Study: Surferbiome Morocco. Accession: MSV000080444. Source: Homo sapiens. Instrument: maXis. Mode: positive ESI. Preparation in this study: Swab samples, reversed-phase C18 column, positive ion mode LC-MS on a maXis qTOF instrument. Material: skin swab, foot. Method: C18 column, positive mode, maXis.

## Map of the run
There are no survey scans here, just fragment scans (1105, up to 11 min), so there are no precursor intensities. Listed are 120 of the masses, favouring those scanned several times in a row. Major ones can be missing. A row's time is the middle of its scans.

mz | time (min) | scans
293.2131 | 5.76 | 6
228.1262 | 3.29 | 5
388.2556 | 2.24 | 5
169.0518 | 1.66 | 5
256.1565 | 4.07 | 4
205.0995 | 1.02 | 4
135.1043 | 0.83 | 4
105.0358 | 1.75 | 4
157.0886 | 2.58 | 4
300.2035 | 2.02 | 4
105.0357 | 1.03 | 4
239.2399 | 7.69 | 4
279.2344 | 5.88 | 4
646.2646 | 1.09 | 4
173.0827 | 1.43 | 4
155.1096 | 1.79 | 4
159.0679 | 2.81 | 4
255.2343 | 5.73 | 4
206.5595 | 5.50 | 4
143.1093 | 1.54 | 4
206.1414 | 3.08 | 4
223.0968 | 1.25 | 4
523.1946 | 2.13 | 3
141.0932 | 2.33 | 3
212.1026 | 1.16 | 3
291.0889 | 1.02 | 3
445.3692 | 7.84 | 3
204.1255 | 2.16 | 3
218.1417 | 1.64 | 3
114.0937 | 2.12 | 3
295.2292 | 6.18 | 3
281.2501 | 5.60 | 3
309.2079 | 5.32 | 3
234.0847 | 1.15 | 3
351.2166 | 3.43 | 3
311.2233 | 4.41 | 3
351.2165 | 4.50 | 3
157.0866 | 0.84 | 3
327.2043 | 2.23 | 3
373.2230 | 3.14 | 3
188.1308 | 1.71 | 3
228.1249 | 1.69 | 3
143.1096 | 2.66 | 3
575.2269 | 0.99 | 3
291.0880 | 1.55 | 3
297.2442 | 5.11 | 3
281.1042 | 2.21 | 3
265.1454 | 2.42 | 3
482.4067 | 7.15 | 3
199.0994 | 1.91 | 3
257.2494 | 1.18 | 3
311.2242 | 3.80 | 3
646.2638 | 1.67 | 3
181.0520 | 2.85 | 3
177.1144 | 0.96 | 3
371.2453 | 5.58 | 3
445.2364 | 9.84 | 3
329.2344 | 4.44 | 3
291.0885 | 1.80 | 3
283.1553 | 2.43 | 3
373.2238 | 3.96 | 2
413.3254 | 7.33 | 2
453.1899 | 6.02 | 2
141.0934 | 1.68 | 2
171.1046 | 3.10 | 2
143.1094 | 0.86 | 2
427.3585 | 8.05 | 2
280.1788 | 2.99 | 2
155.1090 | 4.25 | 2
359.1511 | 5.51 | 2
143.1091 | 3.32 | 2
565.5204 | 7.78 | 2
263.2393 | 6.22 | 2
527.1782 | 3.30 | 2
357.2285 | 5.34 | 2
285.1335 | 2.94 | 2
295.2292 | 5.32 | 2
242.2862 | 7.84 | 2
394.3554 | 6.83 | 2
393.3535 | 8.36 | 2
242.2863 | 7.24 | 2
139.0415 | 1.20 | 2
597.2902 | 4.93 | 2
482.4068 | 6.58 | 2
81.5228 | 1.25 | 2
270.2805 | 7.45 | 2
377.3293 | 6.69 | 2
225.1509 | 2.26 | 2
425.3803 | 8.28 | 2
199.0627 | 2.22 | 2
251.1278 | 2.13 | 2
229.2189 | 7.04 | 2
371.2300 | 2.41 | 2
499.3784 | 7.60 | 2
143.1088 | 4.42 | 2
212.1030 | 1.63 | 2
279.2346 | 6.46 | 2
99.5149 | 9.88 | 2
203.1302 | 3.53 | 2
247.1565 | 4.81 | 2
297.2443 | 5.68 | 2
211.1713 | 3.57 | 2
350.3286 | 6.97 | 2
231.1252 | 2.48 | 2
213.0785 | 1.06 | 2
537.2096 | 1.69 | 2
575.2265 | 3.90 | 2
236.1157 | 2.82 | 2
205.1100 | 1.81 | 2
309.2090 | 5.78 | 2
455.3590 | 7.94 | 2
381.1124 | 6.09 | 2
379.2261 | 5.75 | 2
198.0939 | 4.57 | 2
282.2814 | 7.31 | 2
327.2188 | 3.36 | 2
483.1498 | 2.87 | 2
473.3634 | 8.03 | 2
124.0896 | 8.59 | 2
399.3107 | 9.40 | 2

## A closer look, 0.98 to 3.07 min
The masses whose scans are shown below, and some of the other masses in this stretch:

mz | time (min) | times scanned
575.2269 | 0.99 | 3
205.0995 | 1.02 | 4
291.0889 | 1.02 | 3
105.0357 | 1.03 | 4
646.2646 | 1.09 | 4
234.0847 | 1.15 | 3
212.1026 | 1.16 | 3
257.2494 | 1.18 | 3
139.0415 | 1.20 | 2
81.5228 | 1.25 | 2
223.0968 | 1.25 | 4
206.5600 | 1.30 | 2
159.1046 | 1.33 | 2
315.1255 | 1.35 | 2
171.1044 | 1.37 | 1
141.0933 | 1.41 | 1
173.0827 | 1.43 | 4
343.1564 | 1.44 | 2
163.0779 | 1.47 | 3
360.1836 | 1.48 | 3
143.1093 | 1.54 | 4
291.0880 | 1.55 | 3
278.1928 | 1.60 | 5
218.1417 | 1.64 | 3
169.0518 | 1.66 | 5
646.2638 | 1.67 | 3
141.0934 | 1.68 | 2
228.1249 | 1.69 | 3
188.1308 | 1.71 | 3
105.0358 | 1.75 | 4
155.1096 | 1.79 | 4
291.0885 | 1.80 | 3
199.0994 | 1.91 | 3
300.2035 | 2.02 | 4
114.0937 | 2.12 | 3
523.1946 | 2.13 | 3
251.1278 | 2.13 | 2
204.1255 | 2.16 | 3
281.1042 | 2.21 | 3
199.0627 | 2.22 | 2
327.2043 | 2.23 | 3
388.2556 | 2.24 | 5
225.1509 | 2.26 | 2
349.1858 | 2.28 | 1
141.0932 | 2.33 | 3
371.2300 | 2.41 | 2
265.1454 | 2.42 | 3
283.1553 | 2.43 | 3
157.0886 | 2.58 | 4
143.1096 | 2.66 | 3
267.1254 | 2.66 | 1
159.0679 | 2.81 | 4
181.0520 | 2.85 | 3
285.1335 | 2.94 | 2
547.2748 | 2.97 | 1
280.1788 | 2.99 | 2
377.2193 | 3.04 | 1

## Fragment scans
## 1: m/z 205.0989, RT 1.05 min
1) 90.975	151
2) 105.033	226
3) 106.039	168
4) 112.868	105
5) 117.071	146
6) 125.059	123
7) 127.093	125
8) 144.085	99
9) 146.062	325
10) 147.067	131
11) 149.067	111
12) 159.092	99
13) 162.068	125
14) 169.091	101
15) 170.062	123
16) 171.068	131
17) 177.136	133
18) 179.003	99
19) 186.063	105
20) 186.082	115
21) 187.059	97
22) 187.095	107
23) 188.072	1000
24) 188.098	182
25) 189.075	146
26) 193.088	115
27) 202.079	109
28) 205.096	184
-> Likely formula C11H12N2O2 ([M+H]+, ion C11H13N2O2+). Confidence 0.92.
Structure candidates for C11H12N2O2 [M+H]+, most likely first:
  Tryptophan, NC(Cc1c[nH]c2ccccc12)C(=O)O, p=0.12
  2-(1H-indol-3-ylmethylamino)acetic acid, O=C(O)CNCc1c[nH]c2ccccc12, p=0.09
  none of these, p=0.79

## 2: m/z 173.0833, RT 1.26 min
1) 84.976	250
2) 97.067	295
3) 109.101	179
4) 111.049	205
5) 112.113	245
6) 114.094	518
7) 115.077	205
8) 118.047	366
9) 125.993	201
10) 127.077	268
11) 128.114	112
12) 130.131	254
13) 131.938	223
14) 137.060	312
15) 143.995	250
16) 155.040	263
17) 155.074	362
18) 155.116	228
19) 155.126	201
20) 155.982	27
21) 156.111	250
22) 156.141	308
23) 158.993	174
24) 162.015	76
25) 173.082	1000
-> Tentative composition C8H13O4+. This scan alone may not settle the call. Much of the strong signal is not assigned to this ion.

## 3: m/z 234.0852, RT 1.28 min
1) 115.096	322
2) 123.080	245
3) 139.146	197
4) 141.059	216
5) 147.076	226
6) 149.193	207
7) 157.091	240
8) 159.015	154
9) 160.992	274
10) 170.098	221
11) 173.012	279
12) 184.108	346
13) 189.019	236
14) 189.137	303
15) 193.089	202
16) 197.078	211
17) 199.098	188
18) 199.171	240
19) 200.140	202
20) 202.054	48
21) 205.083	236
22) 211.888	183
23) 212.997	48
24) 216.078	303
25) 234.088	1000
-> Small ions: 170.098 C12H12N+.

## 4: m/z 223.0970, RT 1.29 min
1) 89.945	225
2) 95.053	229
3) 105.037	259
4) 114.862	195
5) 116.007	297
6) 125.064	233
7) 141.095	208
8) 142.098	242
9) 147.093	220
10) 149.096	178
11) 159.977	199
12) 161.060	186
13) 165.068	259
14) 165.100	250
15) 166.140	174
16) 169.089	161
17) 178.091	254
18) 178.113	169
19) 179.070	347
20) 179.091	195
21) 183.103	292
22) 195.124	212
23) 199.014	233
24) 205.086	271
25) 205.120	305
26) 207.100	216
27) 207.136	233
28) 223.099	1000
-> Tentative composition C12H15O4+. This scan alone may not settle the call. Much of the strong signal is not assigned to this ion.

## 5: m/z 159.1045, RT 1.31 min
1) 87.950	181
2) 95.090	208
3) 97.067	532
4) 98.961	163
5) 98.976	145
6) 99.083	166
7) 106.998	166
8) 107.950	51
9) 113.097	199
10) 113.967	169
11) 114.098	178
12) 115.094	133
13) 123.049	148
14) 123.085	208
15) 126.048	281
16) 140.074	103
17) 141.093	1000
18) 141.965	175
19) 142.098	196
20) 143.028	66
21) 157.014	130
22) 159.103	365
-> Tentative composition C8H15O3+. This scan alone may not settle the call.

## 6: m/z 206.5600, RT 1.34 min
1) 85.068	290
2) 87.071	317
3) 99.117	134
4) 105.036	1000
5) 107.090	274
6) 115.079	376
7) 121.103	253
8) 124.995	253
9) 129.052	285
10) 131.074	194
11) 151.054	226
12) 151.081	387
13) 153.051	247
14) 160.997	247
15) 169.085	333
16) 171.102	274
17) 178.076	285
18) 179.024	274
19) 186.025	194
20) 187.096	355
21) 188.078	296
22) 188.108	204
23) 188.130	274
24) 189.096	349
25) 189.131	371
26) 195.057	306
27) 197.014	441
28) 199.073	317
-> Unknown.

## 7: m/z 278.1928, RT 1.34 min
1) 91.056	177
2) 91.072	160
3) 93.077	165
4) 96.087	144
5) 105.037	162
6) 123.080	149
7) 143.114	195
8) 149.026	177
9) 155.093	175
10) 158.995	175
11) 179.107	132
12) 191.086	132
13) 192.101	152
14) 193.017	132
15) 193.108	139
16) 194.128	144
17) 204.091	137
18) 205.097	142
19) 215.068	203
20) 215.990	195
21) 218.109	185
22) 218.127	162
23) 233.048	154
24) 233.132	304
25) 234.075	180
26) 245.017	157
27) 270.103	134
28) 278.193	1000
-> Tentative composition C20H24N+. Much of the strong signal is not assigned to this ion.

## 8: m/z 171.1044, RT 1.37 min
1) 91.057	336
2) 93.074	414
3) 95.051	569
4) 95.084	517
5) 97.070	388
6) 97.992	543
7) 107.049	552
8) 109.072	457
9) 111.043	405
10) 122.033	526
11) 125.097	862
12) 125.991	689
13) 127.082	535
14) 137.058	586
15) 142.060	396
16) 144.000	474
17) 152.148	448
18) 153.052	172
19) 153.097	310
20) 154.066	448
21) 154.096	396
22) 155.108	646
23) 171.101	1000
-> Tentative composition C9H15O3+. This scan alone may not settle the call. Much of the strong signal is not assigned to this ion.

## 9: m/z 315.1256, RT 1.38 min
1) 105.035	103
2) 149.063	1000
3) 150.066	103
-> Tentatively Diethylene glycol dibenzoate, O=C(OCCOCCOC(=O)c1ccccc1)c1ccccc1 (C18H18O5, [M+H]+). Another ion of the same compound would help confirm this. Confidence 0.52.

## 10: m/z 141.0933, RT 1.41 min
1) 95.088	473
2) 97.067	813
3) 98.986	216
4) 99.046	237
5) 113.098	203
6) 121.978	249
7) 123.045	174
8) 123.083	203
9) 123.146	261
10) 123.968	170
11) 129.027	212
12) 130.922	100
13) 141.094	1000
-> Tentative composition C8H13O2+. Confidence 0.68.

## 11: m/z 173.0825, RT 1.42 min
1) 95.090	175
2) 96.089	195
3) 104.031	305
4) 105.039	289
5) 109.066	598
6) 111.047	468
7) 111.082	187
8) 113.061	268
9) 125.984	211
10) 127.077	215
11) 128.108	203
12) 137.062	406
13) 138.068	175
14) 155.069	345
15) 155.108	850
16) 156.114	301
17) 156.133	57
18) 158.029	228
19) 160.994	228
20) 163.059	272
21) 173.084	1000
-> Tentative composition C8H13O4+. Much of the strong signal is not assigned to this ion.

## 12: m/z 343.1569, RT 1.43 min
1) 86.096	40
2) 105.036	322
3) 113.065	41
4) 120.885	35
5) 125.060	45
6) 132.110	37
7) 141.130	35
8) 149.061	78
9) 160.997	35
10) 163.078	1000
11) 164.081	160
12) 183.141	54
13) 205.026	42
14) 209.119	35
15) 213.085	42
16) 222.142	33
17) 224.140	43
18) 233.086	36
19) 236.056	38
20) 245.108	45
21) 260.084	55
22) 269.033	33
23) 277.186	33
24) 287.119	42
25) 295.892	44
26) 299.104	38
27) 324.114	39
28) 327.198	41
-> Tentatively Di(propylene glycol) dibenzoate, CC(COCC(C)OC(=O)c1ccccc1)OC(=O)c1ccccc1 (C20H22O5, [M+H]+). Confidence 0.54.
Structure candidates for C20H22O5 [M+H]+, most likely first:
  Di(propylene glycol) dibenzoate, CC(COCC(C)OC(=O)c1ccccc1)OC(=O)c1ccccc1, p=0.54
  2-(2-benzoyloxypropoxy)propyl benzoate, CC(COC(=O)c1ccccc1)OCC(C)OC(=O)c1ccccc1, p=0.07
  3-(3-benzoyloxypropoxy)propyl benzoate, O=C(OCCCOCCCOC(=O)c1ccccc1)c1ccccc1, p=0.07
  none of these, p=0.32

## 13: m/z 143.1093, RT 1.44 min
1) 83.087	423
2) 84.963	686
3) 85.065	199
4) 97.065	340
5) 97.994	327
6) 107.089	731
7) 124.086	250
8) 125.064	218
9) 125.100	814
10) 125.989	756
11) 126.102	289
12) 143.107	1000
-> Tentative composition C8H15O2+. This scan alone may not settle the call.

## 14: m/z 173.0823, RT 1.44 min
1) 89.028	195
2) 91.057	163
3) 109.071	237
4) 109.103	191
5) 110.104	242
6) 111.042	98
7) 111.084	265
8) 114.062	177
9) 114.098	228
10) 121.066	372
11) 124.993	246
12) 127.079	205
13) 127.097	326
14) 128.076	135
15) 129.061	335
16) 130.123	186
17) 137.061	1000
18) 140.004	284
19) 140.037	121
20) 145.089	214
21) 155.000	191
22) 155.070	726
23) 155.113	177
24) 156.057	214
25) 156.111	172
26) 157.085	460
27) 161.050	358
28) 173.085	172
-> Ion formula C8H13O4+; adduct and structure open. Much of the strong signal is not assigned to this ion.

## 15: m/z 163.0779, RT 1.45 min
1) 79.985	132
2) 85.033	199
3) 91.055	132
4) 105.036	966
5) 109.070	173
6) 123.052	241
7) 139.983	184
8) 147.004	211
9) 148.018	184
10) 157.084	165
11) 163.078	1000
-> Tentative composition C10H11O2+. This scan alone may not settle the call. Much of the strong signal is not assigned to this ion.

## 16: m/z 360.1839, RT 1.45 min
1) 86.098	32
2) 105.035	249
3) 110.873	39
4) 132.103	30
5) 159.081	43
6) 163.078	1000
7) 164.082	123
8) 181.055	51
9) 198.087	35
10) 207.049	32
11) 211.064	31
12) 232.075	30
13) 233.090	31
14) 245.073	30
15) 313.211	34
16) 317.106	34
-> [M+NH4]+ of C20H22O5; probably Di(propylene glycol) dibenzoate, CC(COCC(C)OC(=O)c1ccccc1)OC(=O)c1ccccc1 or a near isomer. Confidence 0.77.
Structure candidates for C20H22O5 [M+NH4]+, most likely first:
  Di(propylene glycol) dibenzoate, CC(COCC(C)OC(=O)c1ccccc1)OC(=O)c1ccccc1, p=0.29
  2-(2-benzoyloxypropoxy)propyl benzoate, CC(COC(=O)c1ccccc1)OCC(C)OC(=O)c1ccccc1, p=0.14
  2-(1-benzoyloxypropan-2-yloxy)propyl benzoate, CC(COC(=O)c1ccccc1)OC(C)COC(=O)c1ccccc1, p=0.06
  3-(3-benzoyloxypropoxy)propyl benzoate, O=C(OCCCOCCCOC(=O)c1ccccc1)c1ccccc1, p=0.04
  none of these, p=0.47

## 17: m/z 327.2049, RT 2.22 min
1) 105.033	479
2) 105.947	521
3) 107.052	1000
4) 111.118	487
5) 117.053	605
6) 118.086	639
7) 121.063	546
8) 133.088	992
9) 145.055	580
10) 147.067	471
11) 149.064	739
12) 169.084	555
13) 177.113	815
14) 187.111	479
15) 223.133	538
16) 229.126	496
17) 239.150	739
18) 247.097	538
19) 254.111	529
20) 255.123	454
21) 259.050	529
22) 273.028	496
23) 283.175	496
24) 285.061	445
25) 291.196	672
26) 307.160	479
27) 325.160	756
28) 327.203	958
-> Tentatively heptaethylene glycol, OCCOCCOCCOCCOCCOCCOCCO (C14H30O8, [M+H]+). Much of the strong signal is not assigned to this ion.

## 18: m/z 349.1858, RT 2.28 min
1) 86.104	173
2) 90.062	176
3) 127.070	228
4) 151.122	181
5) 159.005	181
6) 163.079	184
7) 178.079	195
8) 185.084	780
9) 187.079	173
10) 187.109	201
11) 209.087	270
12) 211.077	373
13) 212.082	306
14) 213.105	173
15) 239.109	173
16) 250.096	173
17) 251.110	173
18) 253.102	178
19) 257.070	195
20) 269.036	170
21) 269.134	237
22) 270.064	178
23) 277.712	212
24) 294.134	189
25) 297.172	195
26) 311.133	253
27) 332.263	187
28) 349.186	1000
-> Elutes with scan 17, and the two masses fit one molecule, C14H30O8, as [M+H]+ there and [M+Na]+ here. That would make the ion C14H30NaO8+.

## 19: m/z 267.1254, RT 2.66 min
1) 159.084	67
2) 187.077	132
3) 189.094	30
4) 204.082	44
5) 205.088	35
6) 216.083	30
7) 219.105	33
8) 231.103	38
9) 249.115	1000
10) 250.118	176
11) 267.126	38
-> Likely formula C14H18O5 ([M+H]+, ion C14H19O5+). Confidence 0.94.

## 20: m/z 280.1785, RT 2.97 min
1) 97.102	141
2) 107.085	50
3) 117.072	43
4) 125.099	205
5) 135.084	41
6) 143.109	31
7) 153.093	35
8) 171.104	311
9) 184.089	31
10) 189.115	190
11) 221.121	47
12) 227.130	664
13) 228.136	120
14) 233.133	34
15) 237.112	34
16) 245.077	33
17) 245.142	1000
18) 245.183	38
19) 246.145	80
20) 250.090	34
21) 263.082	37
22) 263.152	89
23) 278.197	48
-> Likely formula C12H22O6 ([M+NH4]+, ion C12H26NO6+). Confidence 0.95.

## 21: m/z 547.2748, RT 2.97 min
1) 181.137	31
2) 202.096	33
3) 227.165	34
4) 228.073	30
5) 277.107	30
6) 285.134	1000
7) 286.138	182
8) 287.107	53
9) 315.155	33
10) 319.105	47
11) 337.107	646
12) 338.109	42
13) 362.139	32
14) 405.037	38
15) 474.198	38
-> Comes out with scan 20, and together they fit one molecule, C12H22O6, as [M+NH4]+ there and [2M+Na]+ here. So this ion is probably C24H44NaO12+.

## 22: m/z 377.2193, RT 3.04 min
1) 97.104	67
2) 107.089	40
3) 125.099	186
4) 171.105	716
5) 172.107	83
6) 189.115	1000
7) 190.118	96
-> Ion formula C18H33O8+; adduct and structure open. Confidence 1.00.

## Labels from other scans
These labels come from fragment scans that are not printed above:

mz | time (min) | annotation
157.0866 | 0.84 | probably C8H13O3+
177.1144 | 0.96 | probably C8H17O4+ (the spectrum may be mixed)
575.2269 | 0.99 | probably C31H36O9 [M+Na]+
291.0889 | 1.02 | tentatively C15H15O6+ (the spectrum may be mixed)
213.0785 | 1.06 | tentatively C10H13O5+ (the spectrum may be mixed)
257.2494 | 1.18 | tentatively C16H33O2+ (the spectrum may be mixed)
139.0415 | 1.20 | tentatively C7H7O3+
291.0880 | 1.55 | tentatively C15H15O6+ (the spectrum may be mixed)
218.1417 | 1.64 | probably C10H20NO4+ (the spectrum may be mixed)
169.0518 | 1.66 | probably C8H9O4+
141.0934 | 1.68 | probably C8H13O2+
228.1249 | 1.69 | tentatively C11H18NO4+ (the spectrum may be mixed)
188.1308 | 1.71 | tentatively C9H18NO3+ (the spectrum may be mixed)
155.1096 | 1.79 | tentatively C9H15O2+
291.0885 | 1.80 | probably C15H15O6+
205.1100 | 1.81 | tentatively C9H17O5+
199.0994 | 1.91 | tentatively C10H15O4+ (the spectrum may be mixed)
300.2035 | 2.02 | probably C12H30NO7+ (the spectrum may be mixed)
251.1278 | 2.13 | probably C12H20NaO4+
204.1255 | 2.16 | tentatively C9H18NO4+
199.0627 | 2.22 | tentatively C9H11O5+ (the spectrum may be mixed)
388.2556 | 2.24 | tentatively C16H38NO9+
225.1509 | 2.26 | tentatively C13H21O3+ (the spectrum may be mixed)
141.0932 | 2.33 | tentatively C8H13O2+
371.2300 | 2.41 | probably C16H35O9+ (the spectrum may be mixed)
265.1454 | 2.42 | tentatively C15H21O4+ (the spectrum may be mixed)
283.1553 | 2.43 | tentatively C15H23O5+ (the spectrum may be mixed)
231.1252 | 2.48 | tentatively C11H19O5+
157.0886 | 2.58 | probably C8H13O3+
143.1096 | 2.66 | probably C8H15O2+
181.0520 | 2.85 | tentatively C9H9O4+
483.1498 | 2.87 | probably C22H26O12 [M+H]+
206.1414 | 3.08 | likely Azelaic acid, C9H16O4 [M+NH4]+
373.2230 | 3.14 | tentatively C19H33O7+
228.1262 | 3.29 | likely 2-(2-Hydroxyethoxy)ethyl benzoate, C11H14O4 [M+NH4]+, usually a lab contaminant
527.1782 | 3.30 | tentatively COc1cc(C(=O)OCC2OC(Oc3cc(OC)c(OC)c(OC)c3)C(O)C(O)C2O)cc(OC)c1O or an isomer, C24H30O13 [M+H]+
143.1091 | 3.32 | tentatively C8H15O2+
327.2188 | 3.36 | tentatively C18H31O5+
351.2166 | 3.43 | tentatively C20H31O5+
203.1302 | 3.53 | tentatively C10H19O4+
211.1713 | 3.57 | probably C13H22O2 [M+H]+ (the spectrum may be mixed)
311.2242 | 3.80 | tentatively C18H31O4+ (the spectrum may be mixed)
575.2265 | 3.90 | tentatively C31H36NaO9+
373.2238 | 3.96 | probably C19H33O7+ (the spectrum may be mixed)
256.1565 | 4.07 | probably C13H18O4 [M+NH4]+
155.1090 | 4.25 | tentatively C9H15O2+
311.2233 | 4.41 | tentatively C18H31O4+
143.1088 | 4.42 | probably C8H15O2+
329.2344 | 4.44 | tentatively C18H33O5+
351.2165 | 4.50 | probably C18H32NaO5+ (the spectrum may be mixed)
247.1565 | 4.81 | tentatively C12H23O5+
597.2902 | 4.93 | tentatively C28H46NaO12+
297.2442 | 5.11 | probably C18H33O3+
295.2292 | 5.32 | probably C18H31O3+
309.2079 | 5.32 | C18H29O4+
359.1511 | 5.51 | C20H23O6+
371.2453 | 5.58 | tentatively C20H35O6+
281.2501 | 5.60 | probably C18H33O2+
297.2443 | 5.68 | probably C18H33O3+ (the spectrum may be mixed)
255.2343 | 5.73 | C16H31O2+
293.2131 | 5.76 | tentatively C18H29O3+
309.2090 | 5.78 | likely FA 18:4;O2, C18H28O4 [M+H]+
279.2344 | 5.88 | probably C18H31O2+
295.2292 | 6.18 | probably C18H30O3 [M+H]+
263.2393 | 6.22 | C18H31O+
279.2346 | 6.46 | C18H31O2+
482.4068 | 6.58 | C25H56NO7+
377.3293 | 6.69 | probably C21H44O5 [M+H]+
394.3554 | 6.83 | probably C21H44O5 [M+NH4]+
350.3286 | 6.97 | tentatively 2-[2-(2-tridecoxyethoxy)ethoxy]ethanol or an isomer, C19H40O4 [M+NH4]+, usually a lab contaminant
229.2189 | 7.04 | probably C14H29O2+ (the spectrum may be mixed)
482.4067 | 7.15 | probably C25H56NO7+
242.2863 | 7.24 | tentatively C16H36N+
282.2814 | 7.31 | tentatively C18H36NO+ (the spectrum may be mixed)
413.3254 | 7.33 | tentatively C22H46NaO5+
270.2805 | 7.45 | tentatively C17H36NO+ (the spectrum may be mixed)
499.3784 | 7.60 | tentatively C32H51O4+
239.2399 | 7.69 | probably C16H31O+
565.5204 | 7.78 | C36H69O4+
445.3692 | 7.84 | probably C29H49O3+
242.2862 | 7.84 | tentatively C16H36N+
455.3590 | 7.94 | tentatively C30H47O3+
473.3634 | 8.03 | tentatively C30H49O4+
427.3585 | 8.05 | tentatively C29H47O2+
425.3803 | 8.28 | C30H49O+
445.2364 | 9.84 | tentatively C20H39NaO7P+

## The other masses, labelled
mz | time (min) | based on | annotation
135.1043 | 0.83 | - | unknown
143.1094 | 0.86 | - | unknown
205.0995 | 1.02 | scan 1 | probably C11H12N2O2 [M+H]+
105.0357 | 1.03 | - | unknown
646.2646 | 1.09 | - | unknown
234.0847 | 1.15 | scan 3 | unknown
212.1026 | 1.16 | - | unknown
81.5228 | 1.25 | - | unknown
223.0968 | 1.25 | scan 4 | tentatively C12H15O4+ (the spectrum may be mixed)
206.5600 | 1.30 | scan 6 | unknown
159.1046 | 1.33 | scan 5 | tentatively C8H15O3+
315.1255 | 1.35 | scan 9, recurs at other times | tentatively Diethylene glycol dibenzoate, C18H18O5 [M+H]+, usually a lab contaminant (perhaps background, or a peak's tail)
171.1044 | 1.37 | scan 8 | tentatively C9H15O3+ (the spectrum may be mixed)
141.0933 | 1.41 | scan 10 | tentatively C8H13O2+
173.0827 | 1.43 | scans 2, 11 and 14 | tentatively C8H13O4+ (the spectrum may be mixed)
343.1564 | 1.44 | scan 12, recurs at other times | tentatively Di(propylene glycol) dibenzoate, C20H22O5 [M+H]+, usually a lab contaminant (perhaps background, or a peak's tail)
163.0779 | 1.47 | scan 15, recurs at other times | tentatively C10H11O2+ (the spectrum may be mixed) (perhaps background, or a peak's tail)
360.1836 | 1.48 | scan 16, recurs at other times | likely Di(propylene glycol) dibenzoate or an isomer, C20H22O5 [M+NH4]+, usually a lab contaminant (perhaps background, or a peak's tail)
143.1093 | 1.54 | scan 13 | tentatively C8H15O2+
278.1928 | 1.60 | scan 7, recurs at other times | tentatively C20H24N+ (the spectrum may be mixed) (perhaps background, or a peak's tail)
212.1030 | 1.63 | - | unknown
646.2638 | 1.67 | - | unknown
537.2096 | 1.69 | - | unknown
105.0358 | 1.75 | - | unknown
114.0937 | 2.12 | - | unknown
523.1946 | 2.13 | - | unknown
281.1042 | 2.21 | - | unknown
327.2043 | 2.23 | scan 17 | tentatively heptaethylene glycol, C14H30O8 [M+H]+ (the spectrum may be mixed), usually a lab contaminant
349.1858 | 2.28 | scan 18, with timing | probably [M+Na]+ of the molecule that gives 327.2043 (tentatively heptaethylene glycol), usually a lab contaminant
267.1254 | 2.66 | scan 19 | probably C14H18O5 [M+H]+
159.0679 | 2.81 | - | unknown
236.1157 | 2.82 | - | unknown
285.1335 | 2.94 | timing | probably [M+Na]+ of the molecule that gives 280.1788 (C12H22O6)
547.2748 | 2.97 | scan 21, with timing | probably [2M+Na]+ of the molecule that gives 280.1788 (C12H22O6)
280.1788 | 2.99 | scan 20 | probably C12H22O6 [M+NH4]+
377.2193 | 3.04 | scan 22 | C18H33O8+
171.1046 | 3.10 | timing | probably [M+H-H2O]+ of the molecule that gives 206.1414 (likely Azelaic acid)
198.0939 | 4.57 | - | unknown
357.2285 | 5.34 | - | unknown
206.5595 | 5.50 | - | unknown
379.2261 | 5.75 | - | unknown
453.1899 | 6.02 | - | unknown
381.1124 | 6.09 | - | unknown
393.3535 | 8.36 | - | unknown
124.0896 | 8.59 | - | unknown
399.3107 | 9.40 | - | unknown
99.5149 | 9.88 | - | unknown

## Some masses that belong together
- At 2.23 min, 2 masses probably come from one molecule, tentatively heptaethylene glycol (C14H30O8), usually a lab contaminant: 327.2043 [M+H]+ and 349.1858 [M+Na]+.
- At 2.99 min, 3 masses probably come from one molecule, C12H22O6: 280.1788 [M+NH4]+, 285.1335 [M+Na]+ and 547.2748 [2M+Na]+.
- At 3.08 min, 2 masses probably come from one molecule, likely Azelaic acid (C9H16O4): 206.1414 [M+NH4]+ and 171.1046 [M+H-H2O]+.